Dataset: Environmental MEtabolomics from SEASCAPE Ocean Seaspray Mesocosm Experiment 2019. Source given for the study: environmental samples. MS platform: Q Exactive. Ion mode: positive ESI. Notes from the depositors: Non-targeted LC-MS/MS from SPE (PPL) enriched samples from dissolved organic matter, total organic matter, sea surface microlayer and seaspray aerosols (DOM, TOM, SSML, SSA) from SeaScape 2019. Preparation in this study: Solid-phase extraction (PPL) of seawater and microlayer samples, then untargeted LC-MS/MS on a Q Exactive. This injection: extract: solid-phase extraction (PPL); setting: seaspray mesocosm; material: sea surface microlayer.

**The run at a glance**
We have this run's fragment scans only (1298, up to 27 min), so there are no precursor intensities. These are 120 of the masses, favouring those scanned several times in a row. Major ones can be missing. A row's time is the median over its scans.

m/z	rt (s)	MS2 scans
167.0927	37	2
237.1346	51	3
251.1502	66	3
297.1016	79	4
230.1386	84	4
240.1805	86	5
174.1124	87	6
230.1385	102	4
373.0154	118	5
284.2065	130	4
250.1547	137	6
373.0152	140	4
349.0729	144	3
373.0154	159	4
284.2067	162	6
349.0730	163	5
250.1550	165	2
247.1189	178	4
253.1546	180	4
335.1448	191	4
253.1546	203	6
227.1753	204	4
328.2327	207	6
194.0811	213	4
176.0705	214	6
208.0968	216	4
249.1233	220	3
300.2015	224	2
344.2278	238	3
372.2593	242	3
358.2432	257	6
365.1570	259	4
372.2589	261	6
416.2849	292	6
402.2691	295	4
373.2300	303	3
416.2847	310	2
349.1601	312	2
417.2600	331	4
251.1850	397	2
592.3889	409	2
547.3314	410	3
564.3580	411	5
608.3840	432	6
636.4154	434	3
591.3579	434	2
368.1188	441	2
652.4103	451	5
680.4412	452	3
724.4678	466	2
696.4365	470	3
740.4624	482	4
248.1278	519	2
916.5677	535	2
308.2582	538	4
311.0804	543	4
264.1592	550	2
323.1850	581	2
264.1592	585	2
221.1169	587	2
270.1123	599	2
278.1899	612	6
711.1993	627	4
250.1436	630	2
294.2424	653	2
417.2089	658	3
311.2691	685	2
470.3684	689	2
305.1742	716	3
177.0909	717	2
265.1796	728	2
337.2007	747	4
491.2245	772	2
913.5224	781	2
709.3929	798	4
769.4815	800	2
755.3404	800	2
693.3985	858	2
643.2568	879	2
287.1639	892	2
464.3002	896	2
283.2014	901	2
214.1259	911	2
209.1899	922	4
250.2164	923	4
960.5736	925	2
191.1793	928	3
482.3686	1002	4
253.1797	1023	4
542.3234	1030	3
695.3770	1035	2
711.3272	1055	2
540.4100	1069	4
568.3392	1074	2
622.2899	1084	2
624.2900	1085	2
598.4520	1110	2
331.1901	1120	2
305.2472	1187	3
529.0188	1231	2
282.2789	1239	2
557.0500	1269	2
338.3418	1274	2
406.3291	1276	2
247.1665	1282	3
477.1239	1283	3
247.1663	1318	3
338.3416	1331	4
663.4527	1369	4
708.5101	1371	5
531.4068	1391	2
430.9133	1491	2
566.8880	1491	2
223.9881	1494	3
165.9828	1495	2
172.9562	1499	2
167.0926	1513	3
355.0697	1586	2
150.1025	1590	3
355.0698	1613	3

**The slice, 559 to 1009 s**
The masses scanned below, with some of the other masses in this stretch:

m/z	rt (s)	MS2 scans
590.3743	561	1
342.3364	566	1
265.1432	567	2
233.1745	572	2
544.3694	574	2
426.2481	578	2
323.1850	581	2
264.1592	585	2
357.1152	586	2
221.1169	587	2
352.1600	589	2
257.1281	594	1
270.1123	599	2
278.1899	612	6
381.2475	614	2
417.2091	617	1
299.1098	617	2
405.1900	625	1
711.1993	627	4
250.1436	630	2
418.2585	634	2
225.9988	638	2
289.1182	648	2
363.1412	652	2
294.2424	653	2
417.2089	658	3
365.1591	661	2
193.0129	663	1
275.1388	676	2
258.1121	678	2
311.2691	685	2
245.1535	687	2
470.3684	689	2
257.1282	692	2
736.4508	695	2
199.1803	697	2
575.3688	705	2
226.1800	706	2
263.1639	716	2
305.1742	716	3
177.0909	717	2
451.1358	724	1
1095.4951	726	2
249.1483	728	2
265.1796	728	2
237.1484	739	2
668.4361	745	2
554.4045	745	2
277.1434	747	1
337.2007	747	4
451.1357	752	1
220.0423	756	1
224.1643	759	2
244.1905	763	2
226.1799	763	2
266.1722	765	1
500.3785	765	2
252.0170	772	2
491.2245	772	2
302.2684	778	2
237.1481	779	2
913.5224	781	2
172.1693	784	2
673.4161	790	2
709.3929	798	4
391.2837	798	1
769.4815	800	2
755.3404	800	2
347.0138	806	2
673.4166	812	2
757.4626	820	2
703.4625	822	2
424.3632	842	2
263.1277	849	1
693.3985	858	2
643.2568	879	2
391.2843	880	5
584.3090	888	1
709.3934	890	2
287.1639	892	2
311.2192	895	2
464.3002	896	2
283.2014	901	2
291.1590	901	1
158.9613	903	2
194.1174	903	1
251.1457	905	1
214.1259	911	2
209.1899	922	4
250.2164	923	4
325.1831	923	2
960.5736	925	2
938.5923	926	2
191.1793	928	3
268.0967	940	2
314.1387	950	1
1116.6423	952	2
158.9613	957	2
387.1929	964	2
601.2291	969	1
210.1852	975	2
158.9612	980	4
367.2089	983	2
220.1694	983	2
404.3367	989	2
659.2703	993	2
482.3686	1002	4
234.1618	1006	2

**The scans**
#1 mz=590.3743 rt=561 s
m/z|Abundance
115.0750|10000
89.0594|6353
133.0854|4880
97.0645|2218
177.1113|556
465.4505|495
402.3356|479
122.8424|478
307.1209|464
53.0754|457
C26H56NO13+; most likely C26H52O13 as [M+NH4]+. No structure assigned. Estimated probability 0.93.
Annotated peaks: 89.0594 C4H9O2+; 97.0645 C6H9O+; 115.0750 C6H11O2+; 133.0854 C6H13O3+; 177.1113 C8H17O4+
Possible structures for C26H52O13 [M+NH4]+ (probability): CCCC(=O)OCCOCCOCCOCCOCCOCCOCCOCCOCCOCCOCCO: 0.34; C=COCCOCCOCCOCCOCCOCCOCCOCCOCCOCCOCCOCCO: 0.09; CC(C)C(=O)OCCOCCOCCOCCOCCOCCOCCOCCOCCOCCOCCO (in silico): 0.04; not listed: 0.53

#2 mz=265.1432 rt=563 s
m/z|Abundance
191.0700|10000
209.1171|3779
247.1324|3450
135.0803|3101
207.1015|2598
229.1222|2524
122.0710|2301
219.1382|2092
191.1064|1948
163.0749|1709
The ion is C15H21O4+. Estimated probability 1.00.
Annotated peaks: 135.0803 C9H11O+; 163.0749 C10H11O2+; 191.0700 C11H11O3+ loss of C4H10O; 191.1064 C12H15O2+ loss of C3H6O2; 207.1015 C12H15O3+ loss of C3H6O; 209.1171 C12H17O3+ loss of C3H4O; 219.1382 C14H19O2+ loss of CH2O2; 229.1222 C15H17O2+ loss of 2 H2O; 247.1324 C15H19O3+ loss of H2O

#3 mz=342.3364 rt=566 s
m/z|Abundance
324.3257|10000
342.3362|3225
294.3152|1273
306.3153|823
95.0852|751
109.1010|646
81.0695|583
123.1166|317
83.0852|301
The ion is C21H44NO2+. Estimated probability 1.00.
Annotated peaks: 81.0695 C6H9+; 95.0852 C7H11+; 109.1010 C8H13+; 294.3152 C20H40N+ loss of CH4O2; 306.3153 C21H40N+ loss of 2 H2O; 324.3257 C21H42NO+ loss of H2O; 342.3362 C21H44NO2+ (precursor)

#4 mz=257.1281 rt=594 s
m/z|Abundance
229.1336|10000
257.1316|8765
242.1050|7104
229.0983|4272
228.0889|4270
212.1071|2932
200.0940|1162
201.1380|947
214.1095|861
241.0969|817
Neutral losses: CO to 229.1336, CH3NO to 212.1071.

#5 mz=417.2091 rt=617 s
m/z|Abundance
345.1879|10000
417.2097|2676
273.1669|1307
C18H34NaO9+; most likely C18H34O9 as [M+Na]+. No structure assigned. Estimated probability 0.95. Class: Carboxylic acids and derivatives.
Annotated peaks: 273.1669 C12H26NaO5+; 345.1879 C15H30NaO7+ loss of C3H4O2; 417.2097 C18H34NaO9+ (precursor)
Possible structures for C18H34O9 [M+Na]+ (probability): O=C(O)CCOCCCOCCCOCCCOCCCOCCC(=O)O (in silico): 0.15; C=CCOCCOCCOCCOCCOCCOCCOCCC(=O)O: 0.08; not listed: 0.77

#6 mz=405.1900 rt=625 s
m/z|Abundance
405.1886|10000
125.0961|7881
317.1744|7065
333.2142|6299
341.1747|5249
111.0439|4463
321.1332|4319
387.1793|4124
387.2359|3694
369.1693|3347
C22H29O7+; most likely C22H28O7 as [M+H]+. No structure assigned. Estimated probability 0.94.
Annotated peaks: 111.0439 C6H7O2+; 125.0961 C8H13O+; 317.1744 C19H25O4+ loss of C3H4O3; 321.1332 C17H21O6+ loss of C5H8O; 341.1747 C21H25O4+ loss of CH2O2 + H2O; 369.1693 C22H25O5+ loss of 2 H2O; 387.1793 C22H27O6+ loss of H2O; 405.1886 C22H29O7+ (precursor)

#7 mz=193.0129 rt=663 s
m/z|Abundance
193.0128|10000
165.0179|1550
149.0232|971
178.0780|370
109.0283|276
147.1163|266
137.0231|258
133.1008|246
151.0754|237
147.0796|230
C9H5O5+; most likely C9H4O5 as [M+H]+. No structure assigned. Estimated probability 0.73.
Annotated peaks: 109.0283 C6H5O2+ loss of C3O3; 137.0231 C7H5O3+ loss of C2O2; 149.0232 C8H5O3+ loss of CO2; 165.0179 C8H5O4+ loss of CO; 193.0128 C9H5O5+ (precursor)
Possible structures (probability): Trimellitic anhydride, O=C(O)c1ccc2c(c1)C(=O)OC2=O as [M+H]+: 0.07; 1,2,4-Benzenetricarboxylic acid, O=C(O)c1ccc(C(=O)O)c(C(=O)O)c1 as [M+H-H2O]+: 0.07; 3H-furo[3,4-f][1,2]benzodioxole-5,7-dione, O=C1OC(=O)c2cc3c(cc21)COO3 as [M+H]+: 0.07; 2-hydroxy-5,6-dioxo-1-benzofuran-3-carbaldehyde, O=Cc1c(O)oc2c1=CC(=O)C(=O)C=2 as [M+H]+: 0.06; 4-hydroxycyclohepta[c]furan-1,3,5-trione, O=C1OC(=O)c2c1cccc(=O)c2O as [M+H]+: 0.05; not listed: 0.68

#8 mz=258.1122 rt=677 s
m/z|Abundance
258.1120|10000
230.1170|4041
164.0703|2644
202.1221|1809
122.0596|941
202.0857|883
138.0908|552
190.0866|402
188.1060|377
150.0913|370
The ion is C15H16NO3+. Estimated probability 0.99.
Annotated peaks: 122.0596 C7H8NO+; 138.0908 C8H12NO+; 150.0913 C9H12NO+; 164.0703 C9H10NO2+ loss of C6H6O; 188.1060 C12H14NO+ loss of C3H2O2; 190.0866 C11H12NO2+ loss of C4H4O; 202.0857 C12H12NO2+ loss of C3H4O; 202.1221 C13H16NO+ loss of C2O2; 230.1170 C14H16NO2+ loss of CO; 258.1120 C15H16NO3+ (precursor)

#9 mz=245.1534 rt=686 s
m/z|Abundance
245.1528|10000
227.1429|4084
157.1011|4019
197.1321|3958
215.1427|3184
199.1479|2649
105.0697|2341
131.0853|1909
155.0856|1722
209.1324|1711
The ion is C16H21O2+. Estimated probability 1.00.
Annotated peaks: 105.0697 C8H9+; 131.0853 C10H11+; 155.0856 C12H11+ loss of C4H10O2; 157.1011 C12H13+ loss of C4H8O2; 197.1321 C15H17+ loss of CH4O2; 199.1479 C15H19+ loss of CH2O2; 209.1324 C16H17+ loss of 2 H2O; 215.1427 C15H19O+ loss of CH2O; 227.1429 C16H19O+ loss of H2O; 245.1528 C16H21O2+ (precursor)

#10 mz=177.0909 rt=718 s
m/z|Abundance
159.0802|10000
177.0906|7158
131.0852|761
The ion is C11H13O2+. Estimated probability 1.00.
Annotated peaks: 131.0852 C10H11+ loss of CH2O2; 159.0802 C11H11O+ loss of H2O; 177.0906 C11H13O2+ (precursor)

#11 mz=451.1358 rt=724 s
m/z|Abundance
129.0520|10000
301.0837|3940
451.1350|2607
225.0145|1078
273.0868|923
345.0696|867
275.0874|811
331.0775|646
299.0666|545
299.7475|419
C23H24NaO8+; most likely C23H24O8 as [M+Na]+. No structure assigned. Estimated probability 0.95.
Annotated peaks: 129.0520 C4H10NaO3+; 225.0145 C11H6NaO4+; 273.0868 C17H14NaO2+; 275.0874 C13H16NaO5+; 299.0666 C18H12NaO3+; 301.0837 C18H14NaO3+; 331.0775 C15H16NaO7+; 451.1350 C23H24NaO8+ (precursor)

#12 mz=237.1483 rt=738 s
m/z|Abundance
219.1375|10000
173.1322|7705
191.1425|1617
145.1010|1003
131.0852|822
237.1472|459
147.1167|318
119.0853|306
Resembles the [M+H]+ spectrum of Haageanolide (C=C1C(=O)OC2C=C(C)CCC=C(C)C(O)CC12, m/z 249.1485); the precursor differs by -C. (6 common, 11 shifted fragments) Likely C14H20O3, observed as [M+H]+. The scaffold is a hypothesis.
Annotated peaks: 119.0853 C9H11+; 131.0852 C10H11+; 145.1010 C11H13+ loss of C3H8O3; 147.1167 C11H15+ loss of C3H6O3; 173.1322 C13H17+ loss of CH2O2 + H2O; 191.1425 C13H19O+ loss of CH2O2; 219.1375 C14H19O2+ loss of H2O; 237.1472 C14H21O3+ (precursor)

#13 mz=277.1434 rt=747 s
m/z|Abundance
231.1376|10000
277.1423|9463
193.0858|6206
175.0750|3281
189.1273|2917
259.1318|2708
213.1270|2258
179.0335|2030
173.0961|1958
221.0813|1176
The ion is C16H21O4+. Estimated probability 0.99.
Annotated peaks: 173.0961 C12H13O+; 175.0750 C11H11O2+; 179.0335 C9H7O4+ loss of C7H14; 189.1273 C13H17O+ loss of C3H4O3; 193.0858 C11H13O3+ loss of C5H8O; 213.1270 C15H17O+ loss of CH2O2 + H2O; 221.0813 C12H13O4+ loss of C4H8; 231.1376 C15H19O2+ loss of CH2O2; 259.1318 C16H19O3+ loss of H2O; 277.1423 C16H21O4+ (precursor)

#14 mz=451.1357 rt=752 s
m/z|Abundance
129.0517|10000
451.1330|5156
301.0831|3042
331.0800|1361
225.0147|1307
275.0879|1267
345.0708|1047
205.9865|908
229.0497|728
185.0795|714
No confident match or formula.

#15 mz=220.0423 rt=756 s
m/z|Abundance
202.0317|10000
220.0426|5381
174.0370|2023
C11H10NO2S+; most likely C11H9NO2S as [M+H]+. No structure assigned. Estimated probability 0.93.
Annotated peaks: 174.0370 C10H8NS+ loss of CH2O2; 202.0317 C11H8NOS+ loss of H2O; 220.0426 C11H10NO2S+ (precursor)

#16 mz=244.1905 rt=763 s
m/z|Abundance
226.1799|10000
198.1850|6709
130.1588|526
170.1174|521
Tentatively 5-(dibutylamino)-5-oxopentanoic acid, CCCCN(CCCC)C(=O)CCCC(=O)O (C13H25NO3, [M+H]+). Estimated probability 0.52. Class: Fatty Acyls.
Annotated peaks: 130.1588 C8H20N+; 170.1174 C9H16NO2+ loss of C4H10O; 198.1850 C12H24NO+ loss of CH2O2; 226.1799 C13H24NO2+ loss of H2O
Possible structures for C13H25NO3 [M+H]+ (probability): 5-(dibutylamino)-5-oxopentanoic acid, CCCCN(CCCC)C(=O)CCCC(=O)O: 0.52; 5-[bis(2-methylpropyl)amino]-5-oxopentanoic acid, CC(C)CN(CC(C)C)C(=O)CCCC(=O)O: 0.05; not listed: 0.43

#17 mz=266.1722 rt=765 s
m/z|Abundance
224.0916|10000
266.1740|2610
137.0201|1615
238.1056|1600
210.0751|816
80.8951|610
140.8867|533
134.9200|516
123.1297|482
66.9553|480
Appears at about the same time as scan 16, and together they fit one molecule, C13H25NO3, as [M+H]+ there and [M+Na]+ here. That would make the ion C13H25NNaO3+.

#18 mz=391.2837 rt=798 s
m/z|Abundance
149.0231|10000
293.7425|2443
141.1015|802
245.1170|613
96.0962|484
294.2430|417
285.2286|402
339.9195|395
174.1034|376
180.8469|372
The ion is C24H39O4+. Estimated probability 0.92.
Annotated peaks: 149.0231 C8H5O3+
Possible structures for C24H38O4 [M+H]+ (probability): Dioctyl Phthalate, CCCCCCCCOC(=O)c1ccccc1C(=O)OCCCCCCCC: 0.05; Diisooctyl phthalate, CC(C)CCCCCOC(=O)c1ccccc1C(=O)OCCCCCC(C)C: 0.05; Di-n-2-propylpentylphthalate, CCCC(CCC)COC(=O)c1ccccc1C(=O)OCC(CCC)CCC: 0.04; not listed: 0.86

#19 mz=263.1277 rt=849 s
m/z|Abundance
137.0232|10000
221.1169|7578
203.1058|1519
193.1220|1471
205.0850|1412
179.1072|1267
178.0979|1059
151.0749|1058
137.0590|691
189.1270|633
The ion is C15H19O4+. Estimated probability 1.00.
Annotated peaks: 137.0232 C7H5O3+; 137.0590 C8H9O2+; 151.0749 C9H11O2+; 178.0979 C11H14O2+•; 179.1072 C11H15O2+ loss of C4H4O2; 189.1270 C13H17O+ loss of C2H2O3; 193.1220 C12H17O2+ loss of C3H2O2; 203.1058 C13H15O2+ loss of C2H4O2; 205.0850 C12H13O3+ loss of C3H6O; 221.1169 C13H17O3+ loss of C2H2O

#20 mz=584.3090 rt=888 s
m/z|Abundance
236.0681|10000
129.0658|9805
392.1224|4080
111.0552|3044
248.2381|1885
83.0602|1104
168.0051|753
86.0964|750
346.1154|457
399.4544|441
By mass alone: 129.0658 C5H9N2O2+, 111.0552 C5H7N2O+, 86.0964 C5H12N+, 83.0602 C4H7N2+.

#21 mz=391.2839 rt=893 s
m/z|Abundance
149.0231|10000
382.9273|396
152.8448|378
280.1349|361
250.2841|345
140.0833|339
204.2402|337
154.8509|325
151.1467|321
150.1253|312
The ion is C24H39O4+. Estimated probability 0.94. Class: Benzene and substituted derivatives.
Annotated peaks: 149.0231 C8H5O3+
Possible structures for C24H38O4 [M+H]+ (probability): Diisooctyl phthalate, CC(C)CCCCCOC(=O)c1ccccc1C(=O)OCCCCCC(C)C: 0.09; Dioctyl Phthalate, CCCCCCCCOC(=O)c1ccccc1C(=O)OCCCCCCCC: 0.08; Di-n-2-propylpentylphthalate, CCCC(CCC)COC(=O)c1ccccc1C(=O)OCC(CCC)CCC: 0.04; not listed: 0.79

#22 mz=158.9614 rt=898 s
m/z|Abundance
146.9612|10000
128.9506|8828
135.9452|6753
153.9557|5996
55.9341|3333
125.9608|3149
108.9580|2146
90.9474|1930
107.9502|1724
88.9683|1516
Reads as salt cluster ion. Estimated probability 0.80.

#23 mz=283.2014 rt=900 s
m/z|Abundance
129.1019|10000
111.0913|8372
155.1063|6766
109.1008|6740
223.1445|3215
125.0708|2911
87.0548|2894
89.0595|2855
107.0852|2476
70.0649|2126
C15H27N2O3+; most likely C15H26N2O3 as [M+H]+. No structure assigned. Estimated probability 0.79.
Annotated peaks: 70.0649 C4H8N+; 87.0548 C3H7N2O+; 107.0852 C8H11+; 109.1008 C8H13+; 111.0913 C6H11N2+; 125.0708 C6H9N2O+; 129.1019 C6H13N2O+; 155.1063 C9H15O2+; 223.1445 C12H19N2O2+ loss of C3H8O

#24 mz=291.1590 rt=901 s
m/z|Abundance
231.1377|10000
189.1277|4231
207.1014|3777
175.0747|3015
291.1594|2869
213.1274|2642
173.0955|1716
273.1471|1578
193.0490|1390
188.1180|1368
The ion is C17H23O4+. Estimated probability 0.99.
Annotated peaks: 173.0955 C12H13O+; 175.0747 C11H11O2+; 189.1277 C13H17O+; 193.0490 C10H9O4+ loss of C7H14; 207.1014 C12H15O3+ loss of C5H8O; 213.1274 C15H17O+ loss of C2H6O3; 231.1377 C15H19O2+ loss of C2H4O2; 273.1471 C17H21O3+ loss of H2O; 291.1594 C17H23O4+ (precursor)

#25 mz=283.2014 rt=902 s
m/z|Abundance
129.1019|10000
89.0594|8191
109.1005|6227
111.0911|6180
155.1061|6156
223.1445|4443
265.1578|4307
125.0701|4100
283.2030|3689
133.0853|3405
Ion formula probably C15H27N2O3+. Estimated probability 0.53.
Annotated peaks: 109.1005 C8H13+; 111.0911 C6H11N2+; 125.0701 C6H9N2O+; 129.1019 C6H13N2O+; 155.1061 C9H15O2+; 223.1445 C12H19N2O2+ loss of C3H8O; 283.2030 C15H27N2O3+ (precursor)

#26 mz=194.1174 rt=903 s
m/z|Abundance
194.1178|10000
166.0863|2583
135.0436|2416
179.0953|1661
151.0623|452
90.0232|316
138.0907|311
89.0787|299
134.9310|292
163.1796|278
Ion formula probably C11H16NO2+. The call may need more than this one scan. Estimated probability 0.84.
Annotated peaks: 135.0436 C8H7O2+ loss of C3H9N; 138.0907 C8H12NO+ loss of C3H4O; 151.0623 C8H9NO2+•; 166.0863 C9H12NO2+ loss of C2H4; 194.1178 C11H16NO2+ (precursor)
Possible structures (probability): Ethyl 4-(dimethylamino)benzoate, CCOC(=O)c1ccc(N(C)C)cc1 as [M+H]+: 0.17; 2-ethoxy-4-[1-hydroxy-2-(methylamino)ethyl]phenol, CCOc1cc(C(O)CNC)ccc1O as [M+H-H2O]+: 0.05; not listed: 0.78

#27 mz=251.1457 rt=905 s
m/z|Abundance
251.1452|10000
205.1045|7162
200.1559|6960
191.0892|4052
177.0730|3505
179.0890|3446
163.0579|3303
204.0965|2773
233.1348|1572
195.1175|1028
Ion formula probably C15H23OS+. Estimated probability 0.87.
Annotated peaks: 163.0579 C10H11S+ loss of C5H12O; 177.0730 C11H13S+ loss of C4H10O; 179.0890 C11H15S+ loss of C4H8O; 191.0892 C12H15S+ loss of C3H8O; 200.1559 C15H20+•; 204.0965 C13H16S+•; 205.1045 C13H17S+ loss of C2H6O; 233.1348 C15H21S+ loss of H2O; 251.1452 C15H23OS+ (precursor)

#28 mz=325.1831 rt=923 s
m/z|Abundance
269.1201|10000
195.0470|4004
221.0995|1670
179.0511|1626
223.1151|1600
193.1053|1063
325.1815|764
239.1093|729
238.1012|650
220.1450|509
Tentative formulas, best first: C18H29O3S+ 0.35. Neutral losses: C4H8 to 269.1201.

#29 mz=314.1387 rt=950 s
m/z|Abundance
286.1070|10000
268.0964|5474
The ion is C18H20NO4+. Estimated probability 1.00.
Annotated peaks: 268.0964 C16H14NO3+ loss of C2H6O; 286.1070 C16H16NO4+ loss of C2H4

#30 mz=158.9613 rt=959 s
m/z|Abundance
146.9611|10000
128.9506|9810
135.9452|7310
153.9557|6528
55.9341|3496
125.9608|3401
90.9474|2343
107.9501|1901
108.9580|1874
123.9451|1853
Reads as salt cluster ion. Estimated probability 0.80.

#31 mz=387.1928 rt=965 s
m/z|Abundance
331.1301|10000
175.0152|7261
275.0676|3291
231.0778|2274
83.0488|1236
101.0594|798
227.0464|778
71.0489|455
Tentative formulas, best first: C19H32O6P+ 0.55; C24H28NaO3+ 0.09. Top candidate: [M+H]+ of C19H31O6P. Under C19H32O6P+: assigned product ions: 331.1301 C15H24O6P+, 275.0676 C11H16O6P+, 231.0778 C10H16O4P+, 227.0464 C10H12O4P+, 175.0152 C6H8O4P+, 101.0594 C5H9O2+, 83.0488 C5H7O+, 71.0489 C4H7O+. Neutral losses: C4H8 to 331.1301.

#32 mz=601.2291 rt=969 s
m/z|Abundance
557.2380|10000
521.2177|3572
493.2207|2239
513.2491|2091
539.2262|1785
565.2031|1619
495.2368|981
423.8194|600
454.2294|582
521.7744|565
C32H33N4O8+; most likely C32H32N4O8 as [M+H]+. No structure assigned. Estimated probability 0.91. Class: Tetrapyrroles and derivatives.
Annotated peaks: 495.2368 C30H31N4O3+; 513.2491 C30H33N4O4+ loss of C2O4; 539.2262 C31H31N4O5+ loss of CH2O3; 557.2380 C31H33N4O6+ loss of CO2

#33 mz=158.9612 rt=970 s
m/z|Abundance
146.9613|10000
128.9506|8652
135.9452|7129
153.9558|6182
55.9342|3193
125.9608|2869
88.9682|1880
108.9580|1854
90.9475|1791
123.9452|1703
Reads as inorganic or metal-containing ion. Estimated probability 0.80.

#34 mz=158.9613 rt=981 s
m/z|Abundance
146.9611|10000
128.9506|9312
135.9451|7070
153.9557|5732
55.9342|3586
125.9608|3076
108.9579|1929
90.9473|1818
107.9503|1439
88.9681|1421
Reads as salt cluster ion. Estimated probability 0.80.

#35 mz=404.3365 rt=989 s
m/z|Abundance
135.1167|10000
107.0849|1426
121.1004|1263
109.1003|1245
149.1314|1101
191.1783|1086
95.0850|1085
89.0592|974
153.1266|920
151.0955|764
C22H46NO5+; most likely C22H42O5 as [M+NH4]+. No structure assigned. Estimated probability 0.72.
Annotated peaks: 95.0850 C7H11+; 107.0849 C8H11+; 109.1003 C8H13+; 121.1004 C9H13+; 135.1167 C10H15+; 149.1314 C11H17+; 151.0955 C6H15O4+; 153.1266 C10H17O+; 191.1783 C14H23+

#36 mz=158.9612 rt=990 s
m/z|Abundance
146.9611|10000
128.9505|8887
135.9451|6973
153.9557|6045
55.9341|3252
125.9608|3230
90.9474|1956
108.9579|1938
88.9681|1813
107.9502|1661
Reads as inorganic or metal-containing ion. Estimated probability 0.80.

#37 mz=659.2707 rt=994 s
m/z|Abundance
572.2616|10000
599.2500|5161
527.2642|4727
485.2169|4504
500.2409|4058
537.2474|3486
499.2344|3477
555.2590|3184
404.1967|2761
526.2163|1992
C35H39N4O9+; most likely C35H38N4O9 as [M+H]+. No structure assigned. Estimated probability 0.75.
Annotated peaks: 404.1967 C24H26N3O3+; 500.2409 C31H34NO5+; 526.2163 C27H32N3O8+; 599.2500 C33H35N4O7+ loss of C2H4O2

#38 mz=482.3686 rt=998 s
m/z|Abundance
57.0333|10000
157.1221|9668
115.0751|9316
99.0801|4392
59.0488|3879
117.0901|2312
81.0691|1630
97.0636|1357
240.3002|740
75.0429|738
C24H52NO8+; most likely C24H48O8 as [M+NH4]+. No structure assigned. Estimated probability 0.88. Class: Organooxygen compounds.
Annotated peaks: 57.0333 C3H5O+; 59.0488 C3H7O+; 75.0429 C3H7O2+; 81.0691 C6H9+; 99.0801 C6H11O+; 115.0751 C6H11O2+; 117.0901 C6H13O2+; 157.1221 C9H17O2+
Possible structures for C24H48O8 [M+NH4]+ (probability): C=CCOCC(C)OCC(C)OCC(C)OCC(C)OCC(C)OCC(C)OCC(C)O (in silico): 0.22; not listed: 0.78

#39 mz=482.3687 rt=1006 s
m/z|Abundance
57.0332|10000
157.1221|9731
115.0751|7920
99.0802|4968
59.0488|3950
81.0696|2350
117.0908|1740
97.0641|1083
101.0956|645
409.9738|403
C24H52NO8+; most likely C24H48O8 as [M+NH4]+. No structure assigned. Estimated probability 0.89. Class: Organooxygen compounds.
Annotated peaks: 57.0332 C3H5O+; 59.0488 C3H7O+; 81.0696 C6H9+; 97.0641 C6H9O+; 99.0802 C6H11O+; 101.0956 C6H13O+; 115.0751 C6H11O2+; 117.0908 C6H13O2+; 157.1221 C9H17O2+
Possible structures for C24H48O8 [M+NH4]+ (probability): C=CCOCC(C)OCC(C)OCC(C)OCC(C)OCC(C)OCC(C)OCC(C)O (in silico): 0.22; not listed: 0.78

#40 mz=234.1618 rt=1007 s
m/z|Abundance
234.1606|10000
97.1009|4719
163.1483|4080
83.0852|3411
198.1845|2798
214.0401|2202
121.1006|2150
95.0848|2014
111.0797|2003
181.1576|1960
Tentatively 12-chlorododecanamide, NC(=O)CCCCCCCCCCCCl or a related isomer (C12H24ClNO, [M+H]+). Estimated probability 0.60.
Annotated peaks: 83.0852 C6H11+; 95.0848 C7H11+; 97.1009 C7H13+; 111.0797 C7H11O+; 121.1006 C9H13+; 198.1845 C12H24NO+ loss of HCl; 234.1606 C12H25ClNO+ (precursor)

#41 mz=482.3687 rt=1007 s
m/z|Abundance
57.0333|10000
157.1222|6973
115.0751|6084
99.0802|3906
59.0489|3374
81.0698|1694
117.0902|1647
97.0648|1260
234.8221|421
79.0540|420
C24H52NO8+; most likely C24H48O8 as [M+NH4]+. No structure assigned. Estimated probability 0.88. Class: Organooxygen compounds.
Annotated peaks: 57.0333 C3H5O+; 59.0489 C3H7O+; 79.0540 C6H7+; 81.0698 C6H9+; 97.0648 C6H9O+; 99.0802 C6H11O+; 115.0751 C6H11O2+; 117.0902 C6H13O2+; 157.1222 C9H17O2+
Possible structures for C24H48O8 [M+NH4]+ (probability): C=CCOCC(C)OCC(C)OCC(C)OCC(C)OCC(C)OCC(C)OCC(C)O (in silico): 0.22; not listed: 0.78

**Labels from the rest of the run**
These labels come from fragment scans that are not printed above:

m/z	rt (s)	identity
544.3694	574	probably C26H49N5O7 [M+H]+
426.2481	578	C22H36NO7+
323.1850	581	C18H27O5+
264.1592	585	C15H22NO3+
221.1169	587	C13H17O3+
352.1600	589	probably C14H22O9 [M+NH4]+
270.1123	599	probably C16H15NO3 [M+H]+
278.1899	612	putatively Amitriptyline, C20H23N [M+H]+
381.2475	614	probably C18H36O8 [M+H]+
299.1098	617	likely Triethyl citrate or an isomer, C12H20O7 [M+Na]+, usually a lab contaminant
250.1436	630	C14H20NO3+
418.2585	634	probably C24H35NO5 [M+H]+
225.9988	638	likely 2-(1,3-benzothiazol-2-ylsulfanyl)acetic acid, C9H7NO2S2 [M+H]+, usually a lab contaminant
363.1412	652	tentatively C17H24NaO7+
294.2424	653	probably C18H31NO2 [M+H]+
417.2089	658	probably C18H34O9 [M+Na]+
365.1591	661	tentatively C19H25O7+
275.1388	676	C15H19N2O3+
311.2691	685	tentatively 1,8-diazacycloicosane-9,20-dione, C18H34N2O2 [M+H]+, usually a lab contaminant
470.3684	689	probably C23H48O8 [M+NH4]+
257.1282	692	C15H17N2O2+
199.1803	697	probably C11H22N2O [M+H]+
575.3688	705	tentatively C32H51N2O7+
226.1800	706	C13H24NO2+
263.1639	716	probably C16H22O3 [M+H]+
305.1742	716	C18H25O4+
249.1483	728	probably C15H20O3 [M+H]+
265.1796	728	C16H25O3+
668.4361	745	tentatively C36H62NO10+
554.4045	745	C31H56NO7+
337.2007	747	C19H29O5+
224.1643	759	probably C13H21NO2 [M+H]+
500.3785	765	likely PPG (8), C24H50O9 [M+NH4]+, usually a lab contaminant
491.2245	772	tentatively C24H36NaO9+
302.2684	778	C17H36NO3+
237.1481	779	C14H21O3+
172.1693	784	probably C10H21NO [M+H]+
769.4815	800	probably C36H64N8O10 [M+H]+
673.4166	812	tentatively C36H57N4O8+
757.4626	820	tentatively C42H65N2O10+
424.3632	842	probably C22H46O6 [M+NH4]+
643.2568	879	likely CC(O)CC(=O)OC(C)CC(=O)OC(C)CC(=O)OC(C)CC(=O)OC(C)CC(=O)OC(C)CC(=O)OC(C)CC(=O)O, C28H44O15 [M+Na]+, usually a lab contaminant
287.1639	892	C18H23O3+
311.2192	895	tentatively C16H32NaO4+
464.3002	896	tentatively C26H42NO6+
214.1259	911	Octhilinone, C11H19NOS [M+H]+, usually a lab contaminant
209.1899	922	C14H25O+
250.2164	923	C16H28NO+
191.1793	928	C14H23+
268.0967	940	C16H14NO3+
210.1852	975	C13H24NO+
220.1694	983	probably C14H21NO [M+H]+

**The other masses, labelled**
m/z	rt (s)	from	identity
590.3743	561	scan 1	probably C26H52O13 [M+NH4]+
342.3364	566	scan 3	C21H44NO2+
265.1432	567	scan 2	C15H21O4+
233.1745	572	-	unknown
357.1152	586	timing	probably [M+Na]+ of the molecule that gives 352.1600 (C14H22O9)
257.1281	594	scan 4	unknown
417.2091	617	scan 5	probably C18H34O9 [M+Na]+
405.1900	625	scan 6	probably C22H28O7 [M+H]+
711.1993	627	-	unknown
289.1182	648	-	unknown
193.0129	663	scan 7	probably C9H4O5 [M+H]+
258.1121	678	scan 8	C15H16NO3+
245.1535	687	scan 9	C16H21O2+
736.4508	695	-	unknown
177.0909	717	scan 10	C11H13O2+
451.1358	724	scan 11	probably C23H24O8 [M+Na]+
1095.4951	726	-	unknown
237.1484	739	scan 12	probably C14H20O3 [M+H]+
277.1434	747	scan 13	C16H21O4+
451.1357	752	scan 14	unknown
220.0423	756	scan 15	probably C11H9NO2S [M+H]+
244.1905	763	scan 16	tentatively 5-(dibutylamino)-5-oxopentanoic acid, C13H25NO3 [M+H]+
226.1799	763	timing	probably [M+H-H2O]+ of the molecule that gives 244.1905 (tentatively 5-(dibutylamino)-5-oxopentanoic acid)
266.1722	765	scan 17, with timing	probably [M+Na]+ of the molecule that gives 244.1905 (tentatively 5-(dibutylamino)-5-oxopentanoic acid)
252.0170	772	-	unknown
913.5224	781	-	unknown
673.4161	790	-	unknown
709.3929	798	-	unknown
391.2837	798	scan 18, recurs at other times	C24H39O4+ (perhaps background, or a peak's tail)
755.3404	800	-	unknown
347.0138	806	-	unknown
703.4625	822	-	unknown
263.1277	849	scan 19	C15H19O4+
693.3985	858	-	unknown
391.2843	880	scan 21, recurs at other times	C24H39O4+ (perhaps background, or a peak's tail)
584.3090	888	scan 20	unknown
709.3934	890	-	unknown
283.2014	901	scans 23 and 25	probably C15H26N2O3 [M+H]+
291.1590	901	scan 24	C17H23O4+
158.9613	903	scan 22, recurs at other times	probably a salt cluster ion (perhaps background, or a peak's tail)
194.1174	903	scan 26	tentatively C11H16NO2+
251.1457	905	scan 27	tentatively C15H23OS+
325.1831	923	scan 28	unknown
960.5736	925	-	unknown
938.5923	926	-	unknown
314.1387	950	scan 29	C18H20NO4+
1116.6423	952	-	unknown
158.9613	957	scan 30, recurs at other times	probably a salt cluster ion (perhaps background, or a peak's tail)
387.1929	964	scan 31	unknown
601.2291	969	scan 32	probably C32H32N4O8 [M+H]+
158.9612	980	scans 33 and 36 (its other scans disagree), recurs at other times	probably an inorganic or metal-containing ion (perhaps background, or a peak's tail)
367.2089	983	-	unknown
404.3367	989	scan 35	probably C22H42O5 [M+NH4]+
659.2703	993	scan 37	probably C35H38N4O9 [M+H]+
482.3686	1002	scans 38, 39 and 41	probably C24H48O8 [M+NH4]+
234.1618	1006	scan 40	tentatively 12-chlorododecanamide or an isomer, C12H24ClNO [M+H]+

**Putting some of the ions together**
- At 589 s, 2 masses probably come from one molecule, C14H22O9: 352.1600 [M+NH4]+ and 357.1152 [M+Na]+.
- At 763 s, 3 masses probably come from one molecule, tentatively 5-(dibutylamino)-5-oxopentanoic acid (C13H25NO3): 244.1905 [M+H]+, 266.1722 [M+Na]+ and 226.1799 [M+H-H2O]+.